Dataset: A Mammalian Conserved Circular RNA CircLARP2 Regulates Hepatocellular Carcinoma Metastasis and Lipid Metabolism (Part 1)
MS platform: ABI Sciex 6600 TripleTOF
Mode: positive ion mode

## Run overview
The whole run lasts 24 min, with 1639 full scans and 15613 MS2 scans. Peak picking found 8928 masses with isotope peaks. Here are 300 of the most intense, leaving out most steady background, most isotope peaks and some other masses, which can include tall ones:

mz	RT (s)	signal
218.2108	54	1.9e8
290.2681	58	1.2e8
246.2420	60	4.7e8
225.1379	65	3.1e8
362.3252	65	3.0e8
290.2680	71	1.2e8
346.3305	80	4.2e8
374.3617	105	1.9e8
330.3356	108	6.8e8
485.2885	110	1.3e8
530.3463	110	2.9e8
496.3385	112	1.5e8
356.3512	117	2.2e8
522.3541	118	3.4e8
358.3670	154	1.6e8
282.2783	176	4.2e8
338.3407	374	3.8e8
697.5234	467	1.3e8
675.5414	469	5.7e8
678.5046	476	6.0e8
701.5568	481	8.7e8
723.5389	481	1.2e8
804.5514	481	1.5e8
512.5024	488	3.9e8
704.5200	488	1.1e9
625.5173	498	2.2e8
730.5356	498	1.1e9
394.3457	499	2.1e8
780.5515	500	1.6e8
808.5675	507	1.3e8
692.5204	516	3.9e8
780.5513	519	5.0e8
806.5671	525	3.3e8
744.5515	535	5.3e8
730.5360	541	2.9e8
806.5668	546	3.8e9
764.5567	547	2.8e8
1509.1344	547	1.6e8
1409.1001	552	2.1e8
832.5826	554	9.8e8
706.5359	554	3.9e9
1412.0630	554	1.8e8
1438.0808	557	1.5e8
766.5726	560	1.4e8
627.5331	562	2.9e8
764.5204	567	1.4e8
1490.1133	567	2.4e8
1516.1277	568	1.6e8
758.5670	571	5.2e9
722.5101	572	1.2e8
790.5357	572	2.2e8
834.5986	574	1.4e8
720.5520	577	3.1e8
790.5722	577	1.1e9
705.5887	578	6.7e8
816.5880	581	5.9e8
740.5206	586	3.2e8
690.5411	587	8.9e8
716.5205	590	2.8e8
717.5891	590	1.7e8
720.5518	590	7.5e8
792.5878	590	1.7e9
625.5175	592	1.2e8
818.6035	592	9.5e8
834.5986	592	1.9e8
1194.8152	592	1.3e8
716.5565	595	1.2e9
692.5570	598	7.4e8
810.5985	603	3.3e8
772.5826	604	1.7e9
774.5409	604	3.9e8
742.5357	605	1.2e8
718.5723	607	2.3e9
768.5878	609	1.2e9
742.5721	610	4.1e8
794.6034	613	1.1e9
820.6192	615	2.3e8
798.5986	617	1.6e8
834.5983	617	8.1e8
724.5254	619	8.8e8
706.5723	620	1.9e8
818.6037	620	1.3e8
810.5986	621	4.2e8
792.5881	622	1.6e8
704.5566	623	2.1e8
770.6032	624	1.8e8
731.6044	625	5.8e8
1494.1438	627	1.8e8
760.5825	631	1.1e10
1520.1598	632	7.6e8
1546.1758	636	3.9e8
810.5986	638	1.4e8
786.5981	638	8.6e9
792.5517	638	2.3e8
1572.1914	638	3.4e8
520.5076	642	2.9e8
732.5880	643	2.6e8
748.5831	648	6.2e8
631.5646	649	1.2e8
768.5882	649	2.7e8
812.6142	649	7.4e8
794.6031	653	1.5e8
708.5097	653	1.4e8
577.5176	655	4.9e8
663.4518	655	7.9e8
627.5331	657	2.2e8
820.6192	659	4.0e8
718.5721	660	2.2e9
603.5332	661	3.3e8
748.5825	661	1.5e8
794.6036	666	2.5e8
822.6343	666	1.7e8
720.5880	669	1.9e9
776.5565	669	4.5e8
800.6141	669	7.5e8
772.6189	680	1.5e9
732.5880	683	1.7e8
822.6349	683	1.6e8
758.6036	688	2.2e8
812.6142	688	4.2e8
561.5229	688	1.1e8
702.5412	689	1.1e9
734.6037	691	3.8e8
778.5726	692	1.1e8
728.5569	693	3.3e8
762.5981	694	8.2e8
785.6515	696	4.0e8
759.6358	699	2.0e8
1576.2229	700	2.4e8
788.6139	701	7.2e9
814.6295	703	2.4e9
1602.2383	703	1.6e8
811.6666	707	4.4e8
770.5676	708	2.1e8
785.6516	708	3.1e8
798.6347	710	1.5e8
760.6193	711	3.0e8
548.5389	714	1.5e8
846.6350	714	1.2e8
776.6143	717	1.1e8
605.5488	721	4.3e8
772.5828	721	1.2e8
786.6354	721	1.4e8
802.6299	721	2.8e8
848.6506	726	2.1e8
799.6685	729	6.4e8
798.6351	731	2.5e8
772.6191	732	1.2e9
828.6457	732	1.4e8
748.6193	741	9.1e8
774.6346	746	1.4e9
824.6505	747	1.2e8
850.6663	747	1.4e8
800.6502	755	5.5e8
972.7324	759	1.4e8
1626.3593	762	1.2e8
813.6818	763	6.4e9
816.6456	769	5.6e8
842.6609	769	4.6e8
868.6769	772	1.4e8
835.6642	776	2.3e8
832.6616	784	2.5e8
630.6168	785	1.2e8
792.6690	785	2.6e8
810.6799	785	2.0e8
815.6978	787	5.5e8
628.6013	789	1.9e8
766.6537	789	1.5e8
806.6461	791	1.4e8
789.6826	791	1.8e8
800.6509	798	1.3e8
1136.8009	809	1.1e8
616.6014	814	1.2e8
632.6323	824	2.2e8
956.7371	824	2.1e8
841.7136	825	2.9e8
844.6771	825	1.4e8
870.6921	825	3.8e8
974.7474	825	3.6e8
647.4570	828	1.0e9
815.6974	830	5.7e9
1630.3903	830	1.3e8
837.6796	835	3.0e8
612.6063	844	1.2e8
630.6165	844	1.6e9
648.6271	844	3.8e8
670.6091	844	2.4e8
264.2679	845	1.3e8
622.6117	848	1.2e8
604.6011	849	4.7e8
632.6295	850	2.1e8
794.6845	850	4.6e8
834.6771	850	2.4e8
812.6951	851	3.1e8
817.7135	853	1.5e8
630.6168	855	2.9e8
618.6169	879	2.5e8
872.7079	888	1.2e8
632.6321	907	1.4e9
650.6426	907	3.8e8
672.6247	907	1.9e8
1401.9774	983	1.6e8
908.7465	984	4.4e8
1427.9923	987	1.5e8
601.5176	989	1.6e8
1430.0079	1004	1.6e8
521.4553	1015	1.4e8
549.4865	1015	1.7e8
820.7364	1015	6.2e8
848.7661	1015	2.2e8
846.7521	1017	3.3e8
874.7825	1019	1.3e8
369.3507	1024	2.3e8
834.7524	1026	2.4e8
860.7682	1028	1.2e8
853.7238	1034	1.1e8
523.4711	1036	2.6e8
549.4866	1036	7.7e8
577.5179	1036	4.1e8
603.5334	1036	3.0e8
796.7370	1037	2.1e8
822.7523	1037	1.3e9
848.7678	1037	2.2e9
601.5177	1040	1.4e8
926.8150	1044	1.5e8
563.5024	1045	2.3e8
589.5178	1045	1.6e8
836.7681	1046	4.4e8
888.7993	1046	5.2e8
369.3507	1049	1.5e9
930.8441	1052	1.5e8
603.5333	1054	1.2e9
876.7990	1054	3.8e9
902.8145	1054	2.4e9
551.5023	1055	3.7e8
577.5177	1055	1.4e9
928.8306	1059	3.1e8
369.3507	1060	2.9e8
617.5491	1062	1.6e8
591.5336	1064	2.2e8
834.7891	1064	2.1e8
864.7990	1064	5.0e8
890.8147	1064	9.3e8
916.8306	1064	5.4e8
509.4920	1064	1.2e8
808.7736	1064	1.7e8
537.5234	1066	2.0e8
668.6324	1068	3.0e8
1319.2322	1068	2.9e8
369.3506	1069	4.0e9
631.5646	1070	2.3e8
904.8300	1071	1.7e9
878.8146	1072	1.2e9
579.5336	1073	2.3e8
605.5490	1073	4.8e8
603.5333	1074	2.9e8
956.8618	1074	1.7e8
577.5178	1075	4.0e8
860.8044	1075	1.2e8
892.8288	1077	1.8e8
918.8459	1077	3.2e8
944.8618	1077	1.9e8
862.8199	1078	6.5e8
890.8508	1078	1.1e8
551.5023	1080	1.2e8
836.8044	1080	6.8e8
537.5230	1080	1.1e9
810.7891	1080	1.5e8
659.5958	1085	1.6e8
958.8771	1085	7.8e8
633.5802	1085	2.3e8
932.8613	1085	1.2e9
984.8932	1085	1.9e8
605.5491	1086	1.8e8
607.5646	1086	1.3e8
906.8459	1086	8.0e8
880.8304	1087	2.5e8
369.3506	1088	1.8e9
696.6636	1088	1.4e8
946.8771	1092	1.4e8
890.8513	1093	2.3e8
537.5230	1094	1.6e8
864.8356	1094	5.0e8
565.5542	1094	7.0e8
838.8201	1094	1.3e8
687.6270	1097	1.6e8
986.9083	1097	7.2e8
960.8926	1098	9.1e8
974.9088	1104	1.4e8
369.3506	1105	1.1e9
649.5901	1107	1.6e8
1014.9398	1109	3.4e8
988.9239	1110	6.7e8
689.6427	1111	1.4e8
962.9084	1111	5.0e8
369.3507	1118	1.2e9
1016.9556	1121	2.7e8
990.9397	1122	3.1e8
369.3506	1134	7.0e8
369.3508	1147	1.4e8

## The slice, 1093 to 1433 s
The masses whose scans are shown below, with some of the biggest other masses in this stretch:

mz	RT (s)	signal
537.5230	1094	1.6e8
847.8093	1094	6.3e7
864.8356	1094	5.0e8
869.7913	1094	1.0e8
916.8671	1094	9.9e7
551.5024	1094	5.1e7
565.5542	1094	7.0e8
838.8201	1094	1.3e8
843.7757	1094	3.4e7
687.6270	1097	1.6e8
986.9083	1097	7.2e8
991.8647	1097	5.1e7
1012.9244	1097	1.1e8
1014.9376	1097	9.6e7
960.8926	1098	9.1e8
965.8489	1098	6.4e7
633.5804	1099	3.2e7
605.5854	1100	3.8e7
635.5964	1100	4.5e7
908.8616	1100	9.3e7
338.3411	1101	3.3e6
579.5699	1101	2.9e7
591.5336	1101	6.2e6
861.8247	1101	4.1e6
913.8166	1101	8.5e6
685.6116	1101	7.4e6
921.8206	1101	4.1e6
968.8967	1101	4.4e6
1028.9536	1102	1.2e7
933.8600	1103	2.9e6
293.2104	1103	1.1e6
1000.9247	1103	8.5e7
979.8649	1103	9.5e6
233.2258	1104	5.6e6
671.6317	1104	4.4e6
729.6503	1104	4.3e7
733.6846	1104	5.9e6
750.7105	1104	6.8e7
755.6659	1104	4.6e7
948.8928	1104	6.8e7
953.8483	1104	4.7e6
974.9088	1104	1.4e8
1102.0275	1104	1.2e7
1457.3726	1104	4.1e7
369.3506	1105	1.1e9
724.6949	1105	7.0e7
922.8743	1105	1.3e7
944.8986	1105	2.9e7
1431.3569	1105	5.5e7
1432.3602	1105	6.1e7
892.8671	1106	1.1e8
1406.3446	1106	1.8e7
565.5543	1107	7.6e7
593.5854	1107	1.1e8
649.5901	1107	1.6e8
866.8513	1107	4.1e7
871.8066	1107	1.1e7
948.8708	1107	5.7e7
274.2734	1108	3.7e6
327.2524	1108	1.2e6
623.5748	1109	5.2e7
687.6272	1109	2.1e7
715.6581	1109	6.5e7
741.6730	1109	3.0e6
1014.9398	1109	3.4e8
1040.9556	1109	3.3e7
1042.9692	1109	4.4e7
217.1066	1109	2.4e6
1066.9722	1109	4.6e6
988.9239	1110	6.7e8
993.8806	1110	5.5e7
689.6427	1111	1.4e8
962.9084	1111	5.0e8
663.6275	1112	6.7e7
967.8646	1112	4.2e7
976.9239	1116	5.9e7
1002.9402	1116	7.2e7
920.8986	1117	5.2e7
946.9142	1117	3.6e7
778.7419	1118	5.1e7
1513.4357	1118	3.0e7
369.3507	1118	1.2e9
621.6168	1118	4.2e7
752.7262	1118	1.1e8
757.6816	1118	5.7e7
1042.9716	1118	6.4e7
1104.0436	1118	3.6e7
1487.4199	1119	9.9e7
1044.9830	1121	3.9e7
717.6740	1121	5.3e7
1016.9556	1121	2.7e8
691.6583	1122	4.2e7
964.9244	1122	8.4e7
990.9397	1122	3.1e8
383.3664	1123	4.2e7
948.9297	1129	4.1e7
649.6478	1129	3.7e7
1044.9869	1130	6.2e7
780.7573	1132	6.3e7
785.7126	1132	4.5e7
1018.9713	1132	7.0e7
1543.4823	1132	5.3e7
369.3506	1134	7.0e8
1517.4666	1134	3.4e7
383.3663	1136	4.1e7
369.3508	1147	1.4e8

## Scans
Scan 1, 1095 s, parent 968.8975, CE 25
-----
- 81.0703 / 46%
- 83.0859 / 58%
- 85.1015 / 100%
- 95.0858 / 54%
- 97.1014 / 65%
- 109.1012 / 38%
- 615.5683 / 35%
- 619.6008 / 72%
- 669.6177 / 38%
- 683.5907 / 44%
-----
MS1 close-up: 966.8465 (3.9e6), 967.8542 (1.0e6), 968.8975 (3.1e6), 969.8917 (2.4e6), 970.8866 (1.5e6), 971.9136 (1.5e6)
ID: By mass alone: 109.1012 C8H13+, 97.1014 C7H13+, 95.0858 C7H11+, 85.1015 C6H13+, 83.0859 C6H11+, 81.0703 C6H9+. No confident formula. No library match.

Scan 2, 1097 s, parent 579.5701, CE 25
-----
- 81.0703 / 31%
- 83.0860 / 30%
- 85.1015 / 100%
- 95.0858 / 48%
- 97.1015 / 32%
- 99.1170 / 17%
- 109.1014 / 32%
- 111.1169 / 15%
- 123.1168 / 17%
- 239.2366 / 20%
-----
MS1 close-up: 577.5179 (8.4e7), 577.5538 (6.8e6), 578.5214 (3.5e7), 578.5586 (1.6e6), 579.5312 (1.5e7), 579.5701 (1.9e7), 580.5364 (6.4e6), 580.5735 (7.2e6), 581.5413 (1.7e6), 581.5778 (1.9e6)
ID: The ion is best explained as C38H75O3+.
Annotated peaks: 81.0703: C6H9+; 83.0860: C6H11+; 85.1015: C6H13+; 95.0858: C7H11+; 97.1015: C7H13+; 99.1170: C7H15+; 109.1014: C8H13+; 111.1169: C8H15+; 123.1168: C9H15+; 239.2366: C16H31O+

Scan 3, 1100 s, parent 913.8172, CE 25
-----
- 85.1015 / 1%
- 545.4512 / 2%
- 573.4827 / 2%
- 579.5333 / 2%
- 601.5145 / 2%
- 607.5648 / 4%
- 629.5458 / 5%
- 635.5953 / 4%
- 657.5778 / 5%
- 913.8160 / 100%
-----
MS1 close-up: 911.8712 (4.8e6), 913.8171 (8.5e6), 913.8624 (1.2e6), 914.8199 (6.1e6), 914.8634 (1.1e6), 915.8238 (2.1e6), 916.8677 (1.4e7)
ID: C57H110NaO6+; most likely C57H110O6 as [M+Na]+. No structure assigned. Class: Glycerolipids.
Annotated peaks: 85.1015: C6H13+; 635.5953: C39H80NaO4+; 657.5778: C41H78NaO4+; 913.8160: precursor

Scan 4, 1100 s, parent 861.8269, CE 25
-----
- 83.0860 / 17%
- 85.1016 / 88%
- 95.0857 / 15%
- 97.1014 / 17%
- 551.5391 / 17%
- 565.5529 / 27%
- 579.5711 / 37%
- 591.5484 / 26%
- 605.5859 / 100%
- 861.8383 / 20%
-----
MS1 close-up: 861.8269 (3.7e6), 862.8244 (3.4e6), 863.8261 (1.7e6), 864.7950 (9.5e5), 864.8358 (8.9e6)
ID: Best ion formula, uncertain: C56H109O5+.
Annotated peaks: 83.0860: C6H11+; 85.1016: C6H13+; 95.0857: C7H11+; 97.1014: C7H13+; 551.5391: C36H71O3+; 579.5711: C38H75O3+; 605.5859: C40H77O3+

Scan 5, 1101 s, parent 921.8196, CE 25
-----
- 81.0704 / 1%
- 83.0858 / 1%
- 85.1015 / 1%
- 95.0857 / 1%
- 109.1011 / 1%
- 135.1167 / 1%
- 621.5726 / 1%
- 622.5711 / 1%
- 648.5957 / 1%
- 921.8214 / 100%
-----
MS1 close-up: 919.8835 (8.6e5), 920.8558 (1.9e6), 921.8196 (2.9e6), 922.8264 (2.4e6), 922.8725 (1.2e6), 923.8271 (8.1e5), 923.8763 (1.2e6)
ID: Best ion formula, uncertain: C59H110NaO5+. This ion alone may not settle the call.
Annotated peaks: 81.0704: C6H9+; 83.0858: C6H11+; 85.1015: C6H13+; 95.0857: C7H11+; 109.1011: C8H13+; 135.1167: C10H15+; 921.8214: precursor

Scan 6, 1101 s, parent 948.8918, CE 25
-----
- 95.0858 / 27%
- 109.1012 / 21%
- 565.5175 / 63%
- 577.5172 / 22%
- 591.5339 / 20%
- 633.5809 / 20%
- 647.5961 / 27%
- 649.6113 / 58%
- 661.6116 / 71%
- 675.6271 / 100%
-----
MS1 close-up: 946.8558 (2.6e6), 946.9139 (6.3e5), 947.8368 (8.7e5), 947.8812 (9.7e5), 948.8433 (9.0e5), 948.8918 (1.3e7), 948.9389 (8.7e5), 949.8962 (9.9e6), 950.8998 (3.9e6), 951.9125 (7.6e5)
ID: Level 3: TG 57:1 | C60H114O6 | [M+NH4]+. Only the total of carbons and double bonds is known.
Annotated peaks: 95.0858: C7H11+; 109.1012: C8H13+; 565.5175: C36H69O4+; 591.5339: C38H71O4+; 633.5809: C41H77O4+; 647.5961: C42H79O4+; 649.6113: C42H81O4+; 661.6116: C43H81O4+; 675.6271: C44H83O4+

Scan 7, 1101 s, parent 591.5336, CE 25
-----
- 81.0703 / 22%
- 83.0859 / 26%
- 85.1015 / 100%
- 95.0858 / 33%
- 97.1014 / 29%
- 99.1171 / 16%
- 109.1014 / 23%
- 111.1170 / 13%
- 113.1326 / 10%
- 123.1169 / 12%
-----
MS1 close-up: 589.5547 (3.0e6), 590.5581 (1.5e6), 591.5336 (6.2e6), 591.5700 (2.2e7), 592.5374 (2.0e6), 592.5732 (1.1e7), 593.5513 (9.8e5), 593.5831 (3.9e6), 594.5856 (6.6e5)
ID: C38H71O4+; most likely C38H72O5 as [M+H-H2O]+. No structure assigned. Class: Glycerolipids. The spectrum may be mixed.
Annotated peaks: 81.0703: C6H9+; 83.0859: C6H11+; 85.1015: C6H13+; 95.0858: C7H11+; 97.1014: C7H13+; 99.1171: C7H15+; 109.1014: C8H13+; 111.1170: C8H15+; 113.1326: C8H17+; 123.1169: C9H15+

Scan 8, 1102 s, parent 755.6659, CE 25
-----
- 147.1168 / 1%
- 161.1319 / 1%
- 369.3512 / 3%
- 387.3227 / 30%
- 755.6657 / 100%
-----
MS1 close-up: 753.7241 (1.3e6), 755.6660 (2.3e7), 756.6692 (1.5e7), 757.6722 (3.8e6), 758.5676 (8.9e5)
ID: Tentatively the lipid CE 24:2 (C51H88O2, [M+Na]+).
Annotated peaks: 369.3512: C27H45+; 387.3227: C24H44NaO2+; 755.6657: precursor

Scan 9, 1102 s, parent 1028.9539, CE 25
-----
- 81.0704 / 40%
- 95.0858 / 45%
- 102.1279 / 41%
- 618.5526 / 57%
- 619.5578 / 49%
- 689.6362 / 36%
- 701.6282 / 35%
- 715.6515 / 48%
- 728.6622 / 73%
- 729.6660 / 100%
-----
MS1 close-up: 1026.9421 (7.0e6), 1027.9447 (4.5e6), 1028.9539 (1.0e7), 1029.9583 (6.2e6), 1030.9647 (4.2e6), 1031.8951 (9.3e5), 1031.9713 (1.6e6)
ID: Best ion formula, uncertain: C66H126NO6+.

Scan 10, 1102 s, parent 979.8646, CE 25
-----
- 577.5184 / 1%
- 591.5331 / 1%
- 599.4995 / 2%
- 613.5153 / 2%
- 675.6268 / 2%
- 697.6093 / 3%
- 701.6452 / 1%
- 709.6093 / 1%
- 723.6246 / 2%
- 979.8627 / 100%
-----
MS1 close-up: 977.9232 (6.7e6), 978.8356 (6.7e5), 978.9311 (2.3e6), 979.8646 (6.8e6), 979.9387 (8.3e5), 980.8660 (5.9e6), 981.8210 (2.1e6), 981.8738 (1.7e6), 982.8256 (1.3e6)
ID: C62H116NaO6+; most likely C62H116O6 as [M+Na]+. No structure assigned. Class: Glycerolipids.
Annotated peaks: 599.4995: C37H68NaO4+; 613.5153: C38H70NaO4+; 697.6093: C44H82NaO4+; 701.6452: C46H85O4+; 709.6093: C45H82NaO4+; 723.6246: C46H84NaO4+; 979.8627: precursor

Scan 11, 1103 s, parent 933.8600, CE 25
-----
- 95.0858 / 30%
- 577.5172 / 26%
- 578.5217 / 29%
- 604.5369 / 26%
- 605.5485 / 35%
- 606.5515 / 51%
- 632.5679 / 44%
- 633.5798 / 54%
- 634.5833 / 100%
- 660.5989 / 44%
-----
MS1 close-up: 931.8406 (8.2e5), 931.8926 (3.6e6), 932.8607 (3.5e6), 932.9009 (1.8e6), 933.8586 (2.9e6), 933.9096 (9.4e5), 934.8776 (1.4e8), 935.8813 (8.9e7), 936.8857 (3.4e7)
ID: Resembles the [M+NH4]+ spectrum of TG 56:2 (m/z 932.8641); the precursor differs by +N -CH. Formula C58H109NO6, [M+NH4]+. The formula is firmer than the structure.
Annotated peaks: 95.0858: C7H11+; 577.5172: C32H69N2O6+; 605.5485: C34H73N2O6+; 633.5798: C36H77N2O6+

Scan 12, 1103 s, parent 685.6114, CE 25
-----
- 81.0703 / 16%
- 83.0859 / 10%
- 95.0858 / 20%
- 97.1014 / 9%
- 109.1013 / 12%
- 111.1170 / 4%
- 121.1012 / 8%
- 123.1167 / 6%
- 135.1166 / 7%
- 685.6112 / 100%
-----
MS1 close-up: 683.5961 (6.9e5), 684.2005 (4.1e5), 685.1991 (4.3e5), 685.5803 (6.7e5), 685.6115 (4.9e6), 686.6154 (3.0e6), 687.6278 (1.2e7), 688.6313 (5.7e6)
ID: C45H81O4+; most likely C45H82O5 as [M+H-H2O]+. No structure assigned. Class: Glycerolipids. A better scan would help confirm this.
Annotated peaks: 81.0703: C6H9+; 83.0859: C6H11+; 95.0858: C7H11+; 97.1014: C7H13+; 109.1013: C8H13+; 111.1170: C8H15+; 121.1012: C9H13+; 123.1167: C9H15+; 135.1166: C10H15+; 685.6112: precursor

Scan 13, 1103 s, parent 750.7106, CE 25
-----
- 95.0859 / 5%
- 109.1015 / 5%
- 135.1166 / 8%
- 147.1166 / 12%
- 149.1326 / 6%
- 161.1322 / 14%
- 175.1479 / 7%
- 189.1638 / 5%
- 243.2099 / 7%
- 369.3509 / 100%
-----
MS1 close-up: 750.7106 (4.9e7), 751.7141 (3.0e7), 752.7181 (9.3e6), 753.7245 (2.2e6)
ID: Appears at about the same time as scan 8, and the two masses fit one molecule, C51H88O2, as [M+Na]+ there and [M+NH4]+ here. [M+NH4]+ of CE 24:2, C51H88O2 (rule-based lipid annotation).
Annotated peaks: 95.0859: C7H11+; 109.1015: C8H13+; 135.1166: C10H15+; 147.1166: C11H15+; 149.1326: C11H17+; 161.1322: C12H17+; 175.1479: C13H19+; 189.1638: C14H21+; 243.2099: C18H27+; 369.3509: C27H45+

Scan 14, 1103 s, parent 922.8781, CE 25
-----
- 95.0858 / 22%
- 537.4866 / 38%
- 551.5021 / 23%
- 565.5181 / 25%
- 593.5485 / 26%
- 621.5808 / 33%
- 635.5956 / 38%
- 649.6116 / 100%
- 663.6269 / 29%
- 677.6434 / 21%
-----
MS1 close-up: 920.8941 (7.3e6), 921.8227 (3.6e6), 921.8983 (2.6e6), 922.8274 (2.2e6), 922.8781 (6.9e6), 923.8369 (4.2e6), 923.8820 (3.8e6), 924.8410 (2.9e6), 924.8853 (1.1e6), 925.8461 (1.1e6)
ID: Lipid: TG 55:0 (C58H112O6, [M+NH4]+).
Annotated peaks: 95.0858: C7H11+; 537.4866: C34H65O4+; 551.5021: C35H67O4+; 565.5181: C36H69O4+; 621.5808: C40H77O4+; 635.5956: C41H79O4+; 649.6116: C42H81O4+; 663.6269: C43H83O4+; 677.6434: C44H85O4+

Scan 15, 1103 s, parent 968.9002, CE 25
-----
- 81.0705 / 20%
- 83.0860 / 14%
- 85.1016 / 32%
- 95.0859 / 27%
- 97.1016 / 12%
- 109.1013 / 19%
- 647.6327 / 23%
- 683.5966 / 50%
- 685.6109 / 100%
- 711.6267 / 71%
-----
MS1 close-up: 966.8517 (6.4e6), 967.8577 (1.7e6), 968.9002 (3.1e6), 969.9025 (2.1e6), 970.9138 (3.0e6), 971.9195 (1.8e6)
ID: Best ion formula, uncertain: C63H118NO5+. This ion alone may not settle the call.
Annotated peaks: 81.0705: C6H9+; 83.0860: C6H11+; 85.1016: C6H13+; 95.0859: C7H11+; 97.1016: C7H13+; 109.1013: C8H13+; 647.6327: C43H83O3+; 683.5966: C45H79O4+; 711.6267: C47H83O4+

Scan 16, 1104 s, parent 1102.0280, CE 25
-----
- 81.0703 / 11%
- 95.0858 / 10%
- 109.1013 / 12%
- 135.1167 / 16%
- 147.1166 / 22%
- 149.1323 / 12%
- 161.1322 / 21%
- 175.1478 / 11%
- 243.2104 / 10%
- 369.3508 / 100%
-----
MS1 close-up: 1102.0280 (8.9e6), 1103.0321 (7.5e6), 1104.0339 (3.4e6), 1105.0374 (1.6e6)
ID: By mass alone: 161.1322 C12H17+, 149.1323 C11H17+, 147.1166 C11H15+, 135.1167 C10H15+, 109.1013 C8H13+, 95.0858 C7H11+, 81.0703 C6H9+. No confident formula. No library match.

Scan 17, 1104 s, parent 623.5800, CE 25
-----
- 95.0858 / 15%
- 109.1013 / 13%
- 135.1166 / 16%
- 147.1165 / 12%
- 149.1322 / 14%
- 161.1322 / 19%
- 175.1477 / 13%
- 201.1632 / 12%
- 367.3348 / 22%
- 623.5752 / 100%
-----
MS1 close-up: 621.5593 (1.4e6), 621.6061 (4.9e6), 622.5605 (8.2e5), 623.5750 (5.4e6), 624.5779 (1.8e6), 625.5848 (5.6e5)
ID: By mass alone: 161.1322 C12H17+, 149.1322 C11H17+, 147.1165 C11H15+, 135.1166 C10H15+, 109.1013 C8H13+, 95.0858 C7H11+. No confident formula. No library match.

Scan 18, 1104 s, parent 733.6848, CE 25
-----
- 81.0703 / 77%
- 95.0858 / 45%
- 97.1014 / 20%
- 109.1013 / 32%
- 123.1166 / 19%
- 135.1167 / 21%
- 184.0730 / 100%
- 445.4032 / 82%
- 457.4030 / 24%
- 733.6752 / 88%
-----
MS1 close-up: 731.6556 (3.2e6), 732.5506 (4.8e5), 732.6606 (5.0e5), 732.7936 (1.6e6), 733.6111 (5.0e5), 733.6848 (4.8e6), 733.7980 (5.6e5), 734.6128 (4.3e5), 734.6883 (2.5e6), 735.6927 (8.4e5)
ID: Appears at about the same time as scan 13, and together they fit one molecule, C51H88O2, as [M+NH4]+ there and [M+H]+ here. Going by this scan only: By mass alone: 135.1167 C10H15+, 123.1166 C9H15+, 109.1013 C8H13+, 97.1014 C7H13+, 95.0858 C7H11+, 81.0703 C6H9+. No confident formula. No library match.

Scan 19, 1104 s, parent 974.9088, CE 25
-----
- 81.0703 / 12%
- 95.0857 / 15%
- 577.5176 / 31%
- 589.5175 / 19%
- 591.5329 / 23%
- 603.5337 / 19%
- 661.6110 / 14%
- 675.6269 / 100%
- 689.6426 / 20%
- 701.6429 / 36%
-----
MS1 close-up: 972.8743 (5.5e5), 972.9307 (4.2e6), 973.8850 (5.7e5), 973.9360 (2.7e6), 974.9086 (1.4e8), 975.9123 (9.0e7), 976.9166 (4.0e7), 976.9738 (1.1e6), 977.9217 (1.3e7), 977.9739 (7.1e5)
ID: Elutes with scan 10, and the two masses fit one molecule, C62H116O6, as [M+Na]+ there and [M+NH4]+ here. Lipid: TG 59:2 (C62H116O6, [M+NH4]+). Only the total of carbons and double bonds is known.
Annotated peaks: 81.0703: C6H9+; 95.0857: C7H11+; 577.5176: C37H69O4+; 589.5175: C38H69O4+; 603.5337: C39H71O4+; 675.6269: C44H83O4+; 689.6426: C45H85O4+; 701.6429: C46H85O4+

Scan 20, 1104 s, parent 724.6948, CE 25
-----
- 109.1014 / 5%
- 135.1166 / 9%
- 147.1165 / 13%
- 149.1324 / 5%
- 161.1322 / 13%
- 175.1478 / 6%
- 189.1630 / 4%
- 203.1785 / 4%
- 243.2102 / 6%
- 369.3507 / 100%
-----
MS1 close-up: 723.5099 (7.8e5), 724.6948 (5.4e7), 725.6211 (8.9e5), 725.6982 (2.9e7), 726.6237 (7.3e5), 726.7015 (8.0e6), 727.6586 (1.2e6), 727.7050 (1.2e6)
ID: CE 22:1, C49H86O2, [M+NH4]+; cholesteryl ester by its class-specific fragments. Double-bond position and branching are not determined.
Annotated peaks: 109.1014: C8H13+; 135.1166: C10H15+; 147.1165: C11H15+; 149.1324: C11H17+; 161.1322: C12H17+; 175.1478: C13H19+; 189.1630: C14H21+; 243.2102: C18H27+; 369.3507: C27H45+

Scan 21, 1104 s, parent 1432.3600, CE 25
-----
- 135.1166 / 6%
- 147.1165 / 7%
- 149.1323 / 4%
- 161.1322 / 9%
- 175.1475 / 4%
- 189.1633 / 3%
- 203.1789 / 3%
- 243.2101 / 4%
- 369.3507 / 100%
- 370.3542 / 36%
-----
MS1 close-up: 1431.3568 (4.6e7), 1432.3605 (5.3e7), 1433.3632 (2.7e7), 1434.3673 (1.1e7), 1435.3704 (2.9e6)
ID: By mass alone: 161.1322 C12H17+, 147.1165 C11H15+, 135.1166 C10H15+. No confident formula. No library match.

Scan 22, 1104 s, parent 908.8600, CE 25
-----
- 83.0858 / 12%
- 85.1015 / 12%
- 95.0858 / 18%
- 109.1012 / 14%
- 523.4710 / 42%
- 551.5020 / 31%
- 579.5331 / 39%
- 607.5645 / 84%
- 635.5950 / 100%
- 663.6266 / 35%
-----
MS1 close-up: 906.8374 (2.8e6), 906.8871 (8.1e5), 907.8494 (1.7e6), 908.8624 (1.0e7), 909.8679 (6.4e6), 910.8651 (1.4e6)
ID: Comes out with scan 3, and the two masses fit one molecule, C57H110O6, as [M+Na]+ there and [M+NH4]+ here. Lipid: TG 54:0 (C57H110O6, [M+NH4]+).
Annotated peaks: 83.0858: C6H11+; 85.1015: C6H13+; 95.0858: C7H11+; 109.1012: C8H13+; 523.4710: C33H63O4+; 551.5020: C35H67O4+; 607.5645: C39H75O4+

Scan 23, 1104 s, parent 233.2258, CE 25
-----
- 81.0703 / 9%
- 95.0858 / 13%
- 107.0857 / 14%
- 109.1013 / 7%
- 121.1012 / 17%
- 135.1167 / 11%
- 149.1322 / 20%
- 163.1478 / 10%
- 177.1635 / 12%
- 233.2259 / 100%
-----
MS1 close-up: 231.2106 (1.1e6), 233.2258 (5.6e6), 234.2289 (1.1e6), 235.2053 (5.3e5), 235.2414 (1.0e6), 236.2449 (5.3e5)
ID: The ion is C17H29+.
Annotated peaks: 81.0703: C6H9+; 95.0858: C7H11+; 107.0857: C8H11+; 109.1013: C8H13+; 121.1012: C9H13+; 135.1167: C10H15+ (C7H14 lost); 149.1322: C11H17+ (C6H12 lost); 163.1478: C12H19+ (C5H10 lost); 177.1635: C13H21+ (C4H8 lost); 233.2259: precursor

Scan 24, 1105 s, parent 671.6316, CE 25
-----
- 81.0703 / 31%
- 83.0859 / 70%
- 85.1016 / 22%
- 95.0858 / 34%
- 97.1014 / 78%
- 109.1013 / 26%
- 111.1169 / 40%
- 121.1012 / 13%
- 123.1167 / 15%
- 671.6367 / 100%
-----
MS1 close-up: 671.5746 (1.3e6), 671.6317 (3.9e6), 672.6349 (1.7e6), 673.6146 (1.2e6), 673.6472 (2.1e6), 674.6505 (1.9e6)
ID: Best ion formula, uncertain: C45H83O3+. This ion alone may not settle the call.
Annotated peaks: 81.0703: C6H9+; 83.0859: C6H11+; 85.1016: C6H13+; 95.0858: C7H11+; 97.1014: C7H13+; 109.1013: C8H13+; 111.1169: C8H15+; 121.1012: C9H13+; 123.1167: C9H15+; 671.6367: precursor

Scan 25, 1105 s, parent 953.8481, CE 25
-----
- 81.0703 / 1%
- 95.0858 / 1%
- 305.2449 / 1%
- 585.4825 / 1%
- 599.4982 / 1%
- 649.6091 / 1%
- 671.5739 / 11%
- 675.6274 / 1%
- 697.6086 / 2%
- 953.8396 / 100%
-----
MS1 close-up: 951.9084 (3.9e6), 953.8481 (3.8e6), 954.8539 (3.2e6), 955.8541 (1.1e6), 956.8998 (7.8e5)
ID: Appears at about the same time as scan 6, and together they fit one molecule, C60H114O6, as [M+NH4]+ there and [M+Na]+ here. Without that clue: By mass alone: 95.0858 C7H11+, 81.0703 C6H9+. No confident formula. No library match.

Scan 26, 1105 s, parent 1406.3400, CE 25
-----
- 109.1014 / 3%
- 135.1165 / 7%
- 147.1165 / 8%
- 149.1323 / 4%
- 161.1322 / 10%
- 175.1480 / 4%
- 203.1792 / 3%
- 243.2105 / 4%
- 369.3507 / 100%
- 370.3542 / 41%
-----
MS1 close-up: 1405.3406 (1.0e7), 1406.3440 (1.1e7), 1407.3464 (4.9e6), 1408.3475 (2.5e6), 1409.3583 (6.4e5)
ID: By mass alone: 161.1322 C12H17+, 147.1165 C11H15+, 135.1165 C10H15+. No confident formula. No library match.

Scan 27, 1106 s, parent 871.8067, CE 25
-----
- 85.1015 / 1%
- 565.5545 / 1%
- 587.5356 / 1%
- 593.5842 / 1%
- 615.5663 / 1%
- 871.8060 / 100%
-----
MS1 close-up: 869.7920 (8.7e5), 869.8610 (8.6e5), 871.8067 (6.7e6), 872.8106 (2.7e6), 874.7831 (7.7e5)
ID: Best ion formula, uncertain: C55H108NaO5+.
Annotated peaks: 85.1015: C6H13+; 565.5545: C37H73O3+; 871.8060: precursor

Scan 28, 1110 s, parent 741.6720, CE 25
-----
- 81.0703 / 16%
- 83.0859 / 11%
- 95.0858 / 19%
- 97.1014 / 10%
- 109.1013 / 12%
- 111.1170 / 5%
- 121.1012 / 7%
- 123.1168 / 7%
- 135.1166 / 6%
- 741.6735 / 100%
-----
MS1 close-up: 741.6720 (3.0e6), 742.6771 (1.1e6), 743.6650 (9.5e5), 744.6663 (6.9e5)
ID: Best ion formula, uncertain: C49H89O4+.
Annotated peaks: 81.0703: C6H9+; 83.0859: C6H11+; 95.0858: C7H11+; 97.1014: C7H13+; 109.1013: C8H13+; 111.1170: C8H15+; 121.1012: C9H13+; 123.1168: C9H15+; 135.1166: C10H15+; 741.6735: precursor

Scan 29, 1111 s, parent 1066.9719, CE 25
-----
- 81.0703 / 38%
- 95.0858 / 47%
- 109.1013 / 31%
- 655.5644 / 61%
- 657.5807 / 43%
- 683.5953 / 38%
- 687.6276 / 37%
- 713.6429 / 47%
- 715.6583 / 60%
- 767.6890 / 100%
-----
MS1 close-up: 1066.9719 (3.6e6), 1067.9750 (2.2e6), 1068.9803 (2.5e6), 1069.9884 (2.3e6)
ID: The ion is C69H128NO6+. Class: Glycerolipids.
Annotated peaks: 81.0703: C6H9+; 95.0858: C7H11+; 109.1013: C8H13+; 655.5644: C43H75O4+; 657.5807: C43H77O4+; 687.6276: C45H83O4+; 713.6429: C47H85O4+; 715.6583: C47H87O4+

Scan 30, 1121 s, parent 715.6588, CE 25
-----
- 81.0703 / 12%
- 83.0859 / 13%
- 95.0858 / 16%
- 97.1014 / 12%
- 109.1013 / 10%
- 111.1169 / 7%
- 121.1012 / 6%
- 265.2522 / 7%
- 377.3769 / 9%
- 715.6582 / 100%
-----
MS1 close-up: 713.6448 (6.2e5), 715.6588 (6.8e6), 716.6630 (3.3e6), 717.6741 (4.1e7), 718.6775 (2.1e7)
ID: The ion is C47H87O4+. Class: Glycerolipids.
Annotated peaks: 81.0703: C6H9+; 83.0859: C6H11+; 95.0858: C7H11+; 97.1014: C7H13+; 109.1013: C8H13+; 111.1169: C8H15+; 121.1012: C9H13+; 265.2522: C18H33O+; 377.3769: C26H49O+; 715.6582: precursor

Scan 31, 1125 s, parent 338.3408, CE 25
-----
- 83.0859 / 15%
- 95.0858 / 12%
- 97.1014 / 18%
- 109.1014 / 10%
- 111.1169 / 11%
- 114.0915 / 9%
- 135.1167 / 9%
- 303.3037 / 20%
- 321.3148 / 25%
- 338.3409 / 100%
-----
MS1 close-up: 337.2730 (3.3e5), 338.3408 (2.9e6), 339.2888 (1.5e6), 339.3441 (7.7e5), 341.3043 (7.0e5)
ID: C22H44NO+; most likely C22H43NO as [M+H]+. No structure assigned. Class: Fatty Acyls.
Annotated peaks: 83.0859: C6H11+; 95.0858: C7H11+; 97.1014: C7H13+; 109.1014: C8H13+; 111.1169: C8H15+; 114.0915: C6H12NO+; 135.1167: C10H15+; 321.3148: C22H41O+ (NH3 lost); 338.3409: precursor

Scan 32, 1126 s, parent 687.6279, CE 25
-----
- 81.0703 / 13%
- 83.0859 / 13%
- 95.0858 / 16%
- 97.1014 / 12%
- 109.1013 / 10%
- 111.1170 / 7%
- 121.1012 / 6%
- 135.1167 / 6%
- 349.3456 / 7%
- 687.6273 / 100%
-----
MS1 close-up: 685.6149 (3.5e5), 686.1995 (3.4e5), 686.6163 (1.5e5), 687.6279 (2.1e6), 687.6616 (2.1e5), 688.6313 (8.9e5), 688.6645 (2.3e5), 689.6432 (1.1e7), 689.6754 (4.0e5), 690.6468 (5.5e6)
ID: Best ion formula, uncertain: C45H83O4+.
Annotated peaks: 81.0703: C6H9+; 83.0859: C6H11+; 95.0858: C7H11+; 97.1014: C7H13+; 109.1013: C8H13+; 111.1170: C8H15+; 121.1012: C9H13+; 135.1167: C10H15+; 349.3456: C24H45O+; 687.6273: precursor

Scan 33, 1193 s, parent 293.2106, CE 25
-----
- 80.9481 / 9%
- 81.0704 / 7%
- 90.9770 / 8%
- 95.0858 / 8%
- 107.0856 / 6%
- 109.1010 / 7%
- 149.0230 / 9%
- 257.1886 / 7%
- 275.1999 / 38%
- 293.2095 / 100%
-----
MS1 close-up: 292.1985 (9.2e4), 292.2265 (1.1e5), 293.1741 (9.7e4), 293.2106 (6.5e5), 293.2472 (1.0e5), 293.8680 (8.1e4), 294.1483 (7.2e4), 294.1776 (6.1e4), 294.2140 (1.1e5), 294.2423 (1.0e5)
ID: The ion is C18H29O3+.
Annotated peaks: 81.0704: C6H9+; 95.0858: C7H11+; 107.0856: C8H11+; 109.1010: C8H13+; 275.1999: C18H27O2+ (H2O lost); 293.2095: precursor

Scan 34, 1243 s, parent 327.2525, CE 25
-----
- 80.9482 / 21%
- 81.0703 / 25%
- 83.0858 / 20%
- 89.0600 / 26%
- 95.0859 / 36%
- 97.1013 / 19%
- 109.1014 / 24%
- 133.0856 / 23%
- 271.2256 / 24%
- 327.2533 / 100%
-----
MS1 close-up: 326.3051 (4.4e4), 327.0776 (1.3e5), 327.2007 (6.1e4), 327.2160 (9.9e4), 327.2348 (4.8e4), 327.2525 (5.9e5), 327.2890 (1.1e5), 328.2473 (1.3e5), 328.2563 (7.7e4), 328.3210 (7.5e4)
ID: Tentatively the lipid MG 16:2 (C19H34O4, [M+H]+).
Annotated peaks: 81.0703: C6H9+; 83.0858: C6H11+; 95.0859: C7H11+; 97.1013: C7H13+; 109.1014: C8H13+; 327.2533: precursor

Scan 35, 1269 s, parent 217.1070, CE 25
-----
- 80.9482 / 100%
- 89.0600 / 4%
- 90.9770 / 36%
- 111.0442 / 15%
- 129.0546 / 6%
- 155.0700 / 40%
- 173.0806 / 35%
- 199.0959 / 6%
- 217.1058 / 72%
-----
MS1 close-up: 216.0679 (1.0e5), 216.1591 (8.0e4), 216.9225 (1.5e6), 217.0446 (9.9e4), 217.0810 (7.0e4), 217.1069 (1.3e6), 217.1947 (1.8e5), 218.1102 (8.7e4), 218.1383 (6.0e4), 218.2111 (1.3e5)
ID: The ion is C10H17O5+. A better scan would help confirm this. The spectrum may be mixed.

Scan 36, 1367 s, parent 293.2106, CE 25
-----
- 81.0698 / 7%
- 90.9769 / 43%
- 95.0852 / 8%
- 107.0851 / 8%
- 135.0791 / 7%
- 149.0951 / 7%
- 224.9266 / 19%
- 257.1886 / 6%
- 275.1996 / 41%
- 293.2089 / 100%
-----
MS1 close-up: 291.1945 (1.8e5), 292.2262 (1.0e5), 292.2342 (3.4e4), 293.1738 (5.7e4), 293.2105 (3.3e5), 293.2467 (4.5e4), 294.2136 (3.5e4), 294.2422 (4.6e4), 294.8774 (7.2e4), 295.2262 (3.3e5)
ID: By mass alone: 107.0851 C8H11+, 95.0852 C7H11+, 81.0698 C6H9+. No confident formula. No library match.

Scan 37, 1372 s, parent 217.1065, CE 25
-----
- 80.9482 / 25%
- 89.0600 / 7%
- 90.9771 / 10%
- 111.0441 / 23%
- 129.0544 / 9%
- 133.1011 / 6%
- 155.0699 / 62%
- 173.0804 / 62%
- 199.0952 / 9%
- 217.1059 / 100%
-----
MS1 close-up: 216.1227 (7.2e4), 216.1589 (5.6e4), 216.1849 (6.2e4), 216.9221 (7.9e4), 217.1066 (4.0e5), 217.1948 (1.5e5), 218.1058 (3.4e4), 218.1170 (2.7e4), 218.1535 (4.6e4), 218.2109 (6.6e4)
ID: C10H17O5+; most likely C10H16O5 as [M+H]+. No structure assigned.
Annotated peaks: 89.0600: C4H9O2+; 111.0441: C6H7O2+; 129.0544: C6H9O3+ (C4H8O2 lost); 155.0699: C8H11O3+ (C2H6O2 lost); 173.0804: C8H13O4+ (C2H4O lost); 217.1059: precursor
Possible structures (probability): Lactone G (AA-DEG), O=C1CCCCC(=O)OCCOCCO1 as [M+H]+: 29%; bis(2-hydroxyethyl) hexanedioate, O=C(CCCCC(=O)OCCO)OCCO as [M+H-H2O]+: 5%; not listed: 66%

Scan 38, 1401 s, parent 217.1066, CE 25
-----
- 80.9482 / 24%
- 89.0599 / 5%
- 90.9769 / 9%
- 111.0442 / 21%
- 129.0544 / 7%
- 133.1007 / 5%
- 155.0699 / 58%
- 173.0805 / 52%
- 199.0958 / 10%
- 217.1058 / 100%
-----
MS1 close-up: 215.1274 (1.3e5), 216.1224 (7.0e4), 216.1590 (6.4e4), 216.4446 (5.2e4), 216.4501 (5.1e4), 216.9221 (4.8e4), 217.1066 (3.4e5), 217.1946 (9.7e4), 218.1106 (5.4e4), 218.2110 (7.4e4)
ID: C10H17O5+; most likely C10H16O5 as [M+H]+. No structure assigned.
Annotated peaks: 89.0599: C4H9O2+; 111.0442: C6H7O2+; 129.0544: C6H9O3+ (C4H8O2 lost); 155.0699: C8H11O3+ (C2H6O2 lost); 173.0805: C8H13O4+ (C2H4O lost); 199.0958: C10H15O4+ (H2O lost); 217.1058: precursor
Possible structures (probability): Lactone G (AA-DEG), O=C1CCCCC(=O)OCCOCCO1 as [M+H]+: 29%; bis(2-hydroxyethyl) hexanedioate, O=C(CCCCC(=O)OCCO)OCCO as [M+H-H2O]+: 5%; not listed: 66%

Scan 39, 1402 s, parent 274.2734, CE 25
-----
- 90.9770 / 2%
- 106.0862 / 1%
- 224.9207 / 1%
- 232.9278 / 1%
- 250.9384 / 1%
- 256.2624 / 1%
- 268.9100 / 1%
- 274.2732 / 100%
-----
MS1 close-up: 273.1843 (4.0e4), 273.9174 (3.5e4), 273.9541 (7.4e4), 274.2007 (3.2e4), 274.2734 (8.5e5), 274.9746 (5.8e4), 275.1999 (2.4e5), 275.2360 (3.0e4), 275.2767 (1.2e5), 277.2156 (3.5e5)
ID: The ion is C16H36NO2+.

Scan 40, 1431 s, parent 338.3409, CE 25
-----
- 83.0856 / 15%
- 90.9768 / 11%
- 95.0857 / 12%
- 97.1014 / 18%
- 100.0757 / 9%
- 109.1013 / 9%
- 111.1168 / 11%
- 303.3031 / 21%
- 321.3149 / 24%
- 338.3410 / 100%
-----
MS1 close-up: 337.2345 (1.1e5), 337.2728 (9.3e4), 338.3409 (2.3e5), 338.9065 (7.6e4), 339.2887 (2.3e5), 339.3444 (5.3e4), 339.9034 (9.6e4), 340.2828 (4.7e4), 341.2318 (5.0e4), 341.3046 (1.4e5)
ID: [M+H]+ of FA 22:1 amide, C22H43NO.
Annotated peaks: 83.0856: C6H11+; 95.0857: C7H11+; 97.1014: C7H13+; 100.0757: C5H10NO+; 109.1013: C8H13+; 111.1168: C8H15+; 321.3149: C22H41O+ (NH3 lost); 338.3410: precursor

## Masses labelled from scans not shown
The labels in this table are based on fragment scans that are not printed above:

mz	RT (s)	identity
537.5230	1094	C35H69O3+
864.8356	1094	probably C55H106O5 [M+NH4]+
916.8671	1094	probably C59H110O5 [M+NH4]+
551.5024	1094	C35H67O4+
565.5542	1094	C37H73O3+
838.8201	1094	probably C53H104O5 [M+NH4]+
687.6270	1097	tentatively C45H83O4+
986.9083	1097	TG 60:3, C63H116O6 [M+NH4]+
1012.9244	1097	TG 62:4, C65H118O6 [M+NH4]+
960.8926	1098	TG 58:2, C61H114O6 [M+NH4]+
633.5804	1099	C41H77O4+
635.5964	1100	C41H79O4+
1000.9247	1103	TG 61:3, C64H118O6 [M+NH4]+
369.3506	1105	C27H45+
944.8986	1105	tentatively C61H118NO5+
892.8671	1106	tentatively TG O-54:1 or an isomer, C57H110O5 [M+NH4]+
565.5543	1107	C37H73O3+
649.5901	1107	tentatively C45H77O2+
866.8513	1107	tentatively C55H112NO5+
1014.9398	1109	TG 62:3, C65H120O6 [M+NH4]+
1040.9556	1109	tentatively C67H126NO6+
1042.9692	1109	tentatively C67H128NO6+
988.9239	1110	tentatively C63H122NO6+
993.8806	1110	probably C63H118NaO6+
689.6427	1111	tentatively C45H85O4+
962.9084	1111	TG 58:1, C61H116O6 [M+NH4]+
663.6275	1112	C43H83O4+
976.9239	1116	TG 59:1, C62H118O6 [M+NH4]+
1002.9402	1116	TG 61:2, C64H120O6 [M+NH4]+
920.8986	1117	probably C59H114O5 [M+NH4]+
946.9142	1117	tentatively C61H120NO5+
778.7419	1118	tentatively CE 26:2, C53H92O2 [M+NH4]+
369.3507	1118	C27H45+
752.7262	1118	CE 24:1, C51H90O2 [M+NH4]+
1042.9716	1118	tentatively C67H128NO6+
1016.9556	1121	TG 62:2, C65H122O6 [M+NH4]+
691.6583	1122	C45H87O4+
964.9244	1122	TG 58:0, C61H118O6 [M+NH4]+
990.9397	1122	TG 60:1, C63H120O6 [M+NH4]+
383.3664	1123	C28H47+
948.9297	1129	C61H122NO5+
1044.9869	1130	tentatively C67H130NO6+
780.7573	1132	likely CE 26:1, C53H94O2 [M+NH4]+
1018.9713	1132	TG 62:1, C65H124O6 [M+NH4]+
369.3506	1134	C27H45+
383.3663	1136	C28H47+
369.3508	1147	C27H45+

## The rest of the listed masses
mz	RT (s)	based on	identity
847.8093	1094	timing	probably [M+H]+ of the molecule that gives 864.8356 (C55H106O5)
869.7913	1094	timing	probably [M+Na]+ of the molecule that gives 864.8356 (C55H106O5)
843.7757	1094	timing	probably [M+Na]+ of the molecule that gives 838.8201 (C53H104O5)
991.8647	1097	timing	probably [M+Na]+ of the molecule that gives 986.9083 (TG 60:3)
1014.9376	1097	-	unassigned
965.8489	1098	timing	probably [M+Na]+ of the molecule that gives 960.8926 (TG 58:2)
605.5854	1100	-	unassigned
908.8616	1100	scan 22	TG 54:0, C57H110O6 [M+NH4]+
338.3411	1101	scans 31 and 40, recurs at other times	FA 22:1 amide, C22H43NO [M+H]+, usually a lab contaminant (perhaps background, or a peak's tail)
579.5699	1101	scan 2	C38H75O3+
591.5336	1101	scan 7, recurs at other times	probably C38H72O5 [M+H-H2O]+ (the spectrum may be mixed) (perhaps background, or a peak's tail)
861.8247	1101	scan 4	tentatively C56H109O5+
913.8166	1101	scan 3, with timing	probably [M+Na]+ of the molecule that gives 908.8616 (TG 54:0)
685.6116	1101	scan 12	probably C45H82O5 [M+H-H2O]+
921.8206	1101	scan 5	tentatively C59H110NaO5+
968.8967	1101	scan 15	tentatively C63H118NO5+
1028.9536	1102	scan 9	tentatively C66H126NO6+
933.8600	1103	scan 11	probably C58H109NO6 [M+NH4]+
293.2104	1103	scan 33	C18H29O3+
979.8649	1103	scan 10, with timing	probably [M+Na]+ of the molecule that gives 974.9088 (TG 59:2)
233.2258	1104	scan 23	C17H29+
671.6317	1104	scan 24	tentatively C45H83O3+
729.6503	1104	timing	probably [M+Na]+ of the molecule that gives 724.6949 (CE 22:1)
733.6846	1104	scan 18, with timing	probably [M+H]+ of the molecule that gives 750.7105 (CE 24:2)
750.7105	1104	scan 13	CE 24:2, C51H88O2 [M+NH4]+
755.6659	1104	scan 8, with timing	probably [M+Na]+ of the molecule that gives 750.7105 (CE 24:2)
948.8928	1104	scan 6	TG 57:1, C60H114O6 [M+NH4]+
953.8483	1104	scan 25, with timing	probably [M+Na]+ of the molecule that gives 948.8928 (TG 57:1)
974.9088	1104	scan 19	TG 59:2, C62H116O6 [M+NH4]+
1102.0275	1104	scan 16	unassigned
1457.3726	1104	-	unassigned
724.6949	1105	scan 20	CE 22:1, C49H86O2 [M+NH4]+
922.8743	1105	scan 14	TG 55:0, C58H112O6 [M+NH4]+
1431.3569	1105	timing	probably [2M+NH4]+ of the molecule that gives 724.6949 (CE 22:1)
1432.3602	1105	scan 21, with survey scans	probably an isotope peak of 1431.3569
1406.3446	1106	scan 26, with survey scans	probably an isotope peak of 1405.3407
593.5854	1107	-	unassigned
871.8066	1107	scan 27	tentatively C55H108NaO5+
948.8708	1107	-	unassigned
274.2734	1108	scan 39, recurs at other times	probably C16H36NO2+ (perhaps background, or a peak's tail)
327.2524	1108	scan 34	tentatively MG 16:2, C19H34O4 [M+H]+
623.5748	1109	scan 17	unassigned
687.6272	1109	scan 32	tentatively C45H83O4+
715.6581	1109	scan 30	C47H87O4+
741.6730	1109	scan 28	tentatively C49H89O4+
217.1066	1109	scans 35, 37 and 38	probably C10H16O5 [M+H]+
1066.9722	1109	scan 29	C69H128NO6+
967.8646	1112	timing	probably [M+Na]+ of the molecule that gives 962.9084 (TG 58:1)
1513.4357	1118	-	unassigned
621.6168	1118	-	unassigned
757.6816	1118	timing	probably [M+Na]+ of the molecule that gives 752.7262 (CE 24:1)
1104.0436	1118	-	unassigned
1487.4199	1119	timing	probably [2M+NH4]+ of the molecule that gives 752.7262 (CE 24:1)
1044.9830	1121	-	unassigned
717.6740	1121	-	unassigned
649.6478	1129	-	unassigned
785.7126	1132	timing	probably [M+Na]+ of the molecule that gives 780.7573 (likely CE 26:1)
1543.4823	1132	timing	probably [2M+NH4]+ of the molecule that gives 780.7573 (likely CE 26:1)
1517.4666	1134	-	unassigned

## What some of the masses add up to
- At 1094 s, 3 masses probably come from one molecule, C55H106O5: 864.8356 [M+NH4]+, 847.8093 [M+H]+ and 869.7913 [M+Na]+.
- At 1094 s, 2 masses probably come from one molecule, C53H104O5: 838.8201 [M+NH4]+ and 843.7757 [M+Na]+.
- At 1097 s, 2 masses probably come from one molecule, TG 60:3 (C63H116O6): 986.9083 [M+NH4]+ and 991.8647 [M+Na]+.
- At 1098 s, 2 masses probably come from one molecule, TG 58:2 (C61H114O6): 960.8926 [M+NH4]+ and 965.8489 [M+Na]+.
- At 1100 s, 2 masses probably come from one molecule, TG 54:0 (C57H110O6): 908.8616 [M+NH4]+ and 913.8166 [M+Na]+.
- At 1104 s, 2 masses probably come from one molecule, TG 59:2 (C62H116O6): 974.9088 [M+NH4]+ and 979.8649 [M+Na]+.
- At 1104 s, 3 masses probably come from one molecule, CE 24:2 (C51H88O2): 750.7105 [M+NH4]+, 733.6846 [M+H]+ and 755.6659 [M+Na]+.
- At 1104 s, 2 masses probably come from one molecule, TG 57:1 (C60H114O6): 948.8928 [M+NH4]+ and 953.8483 [M+Na]+.
- At 1105 s, 3 masses probably come from one molecule, CE 22:1 (C49H86O2): 724.6949 [M+NH4]+, 729.6503 [M+Na]+ and 1431.3569 [2M+NH4]+.
- At 1111 s, 2 masses probably come from one molecule, TG 58:1 (C61H116O6): 962.9084 [M+NH4]+ and 967.8646 [M+Na]+.
- At 1118 s, 3 masses probably come from one molecule, CE 24:1 (C51H90O2): 752.7262 [M+NH4]+, 757.6816 [M+Na]+ and 1487.4199 [2M+NH4]+.
- At 1132 s, 3 masses probably come from one molecule, likely CE 26:1 (C53H94O2): 780.7573 [M+NH4]+, 785.7126 [M+Na]+ and 1543.4823 [2M+NH4]+.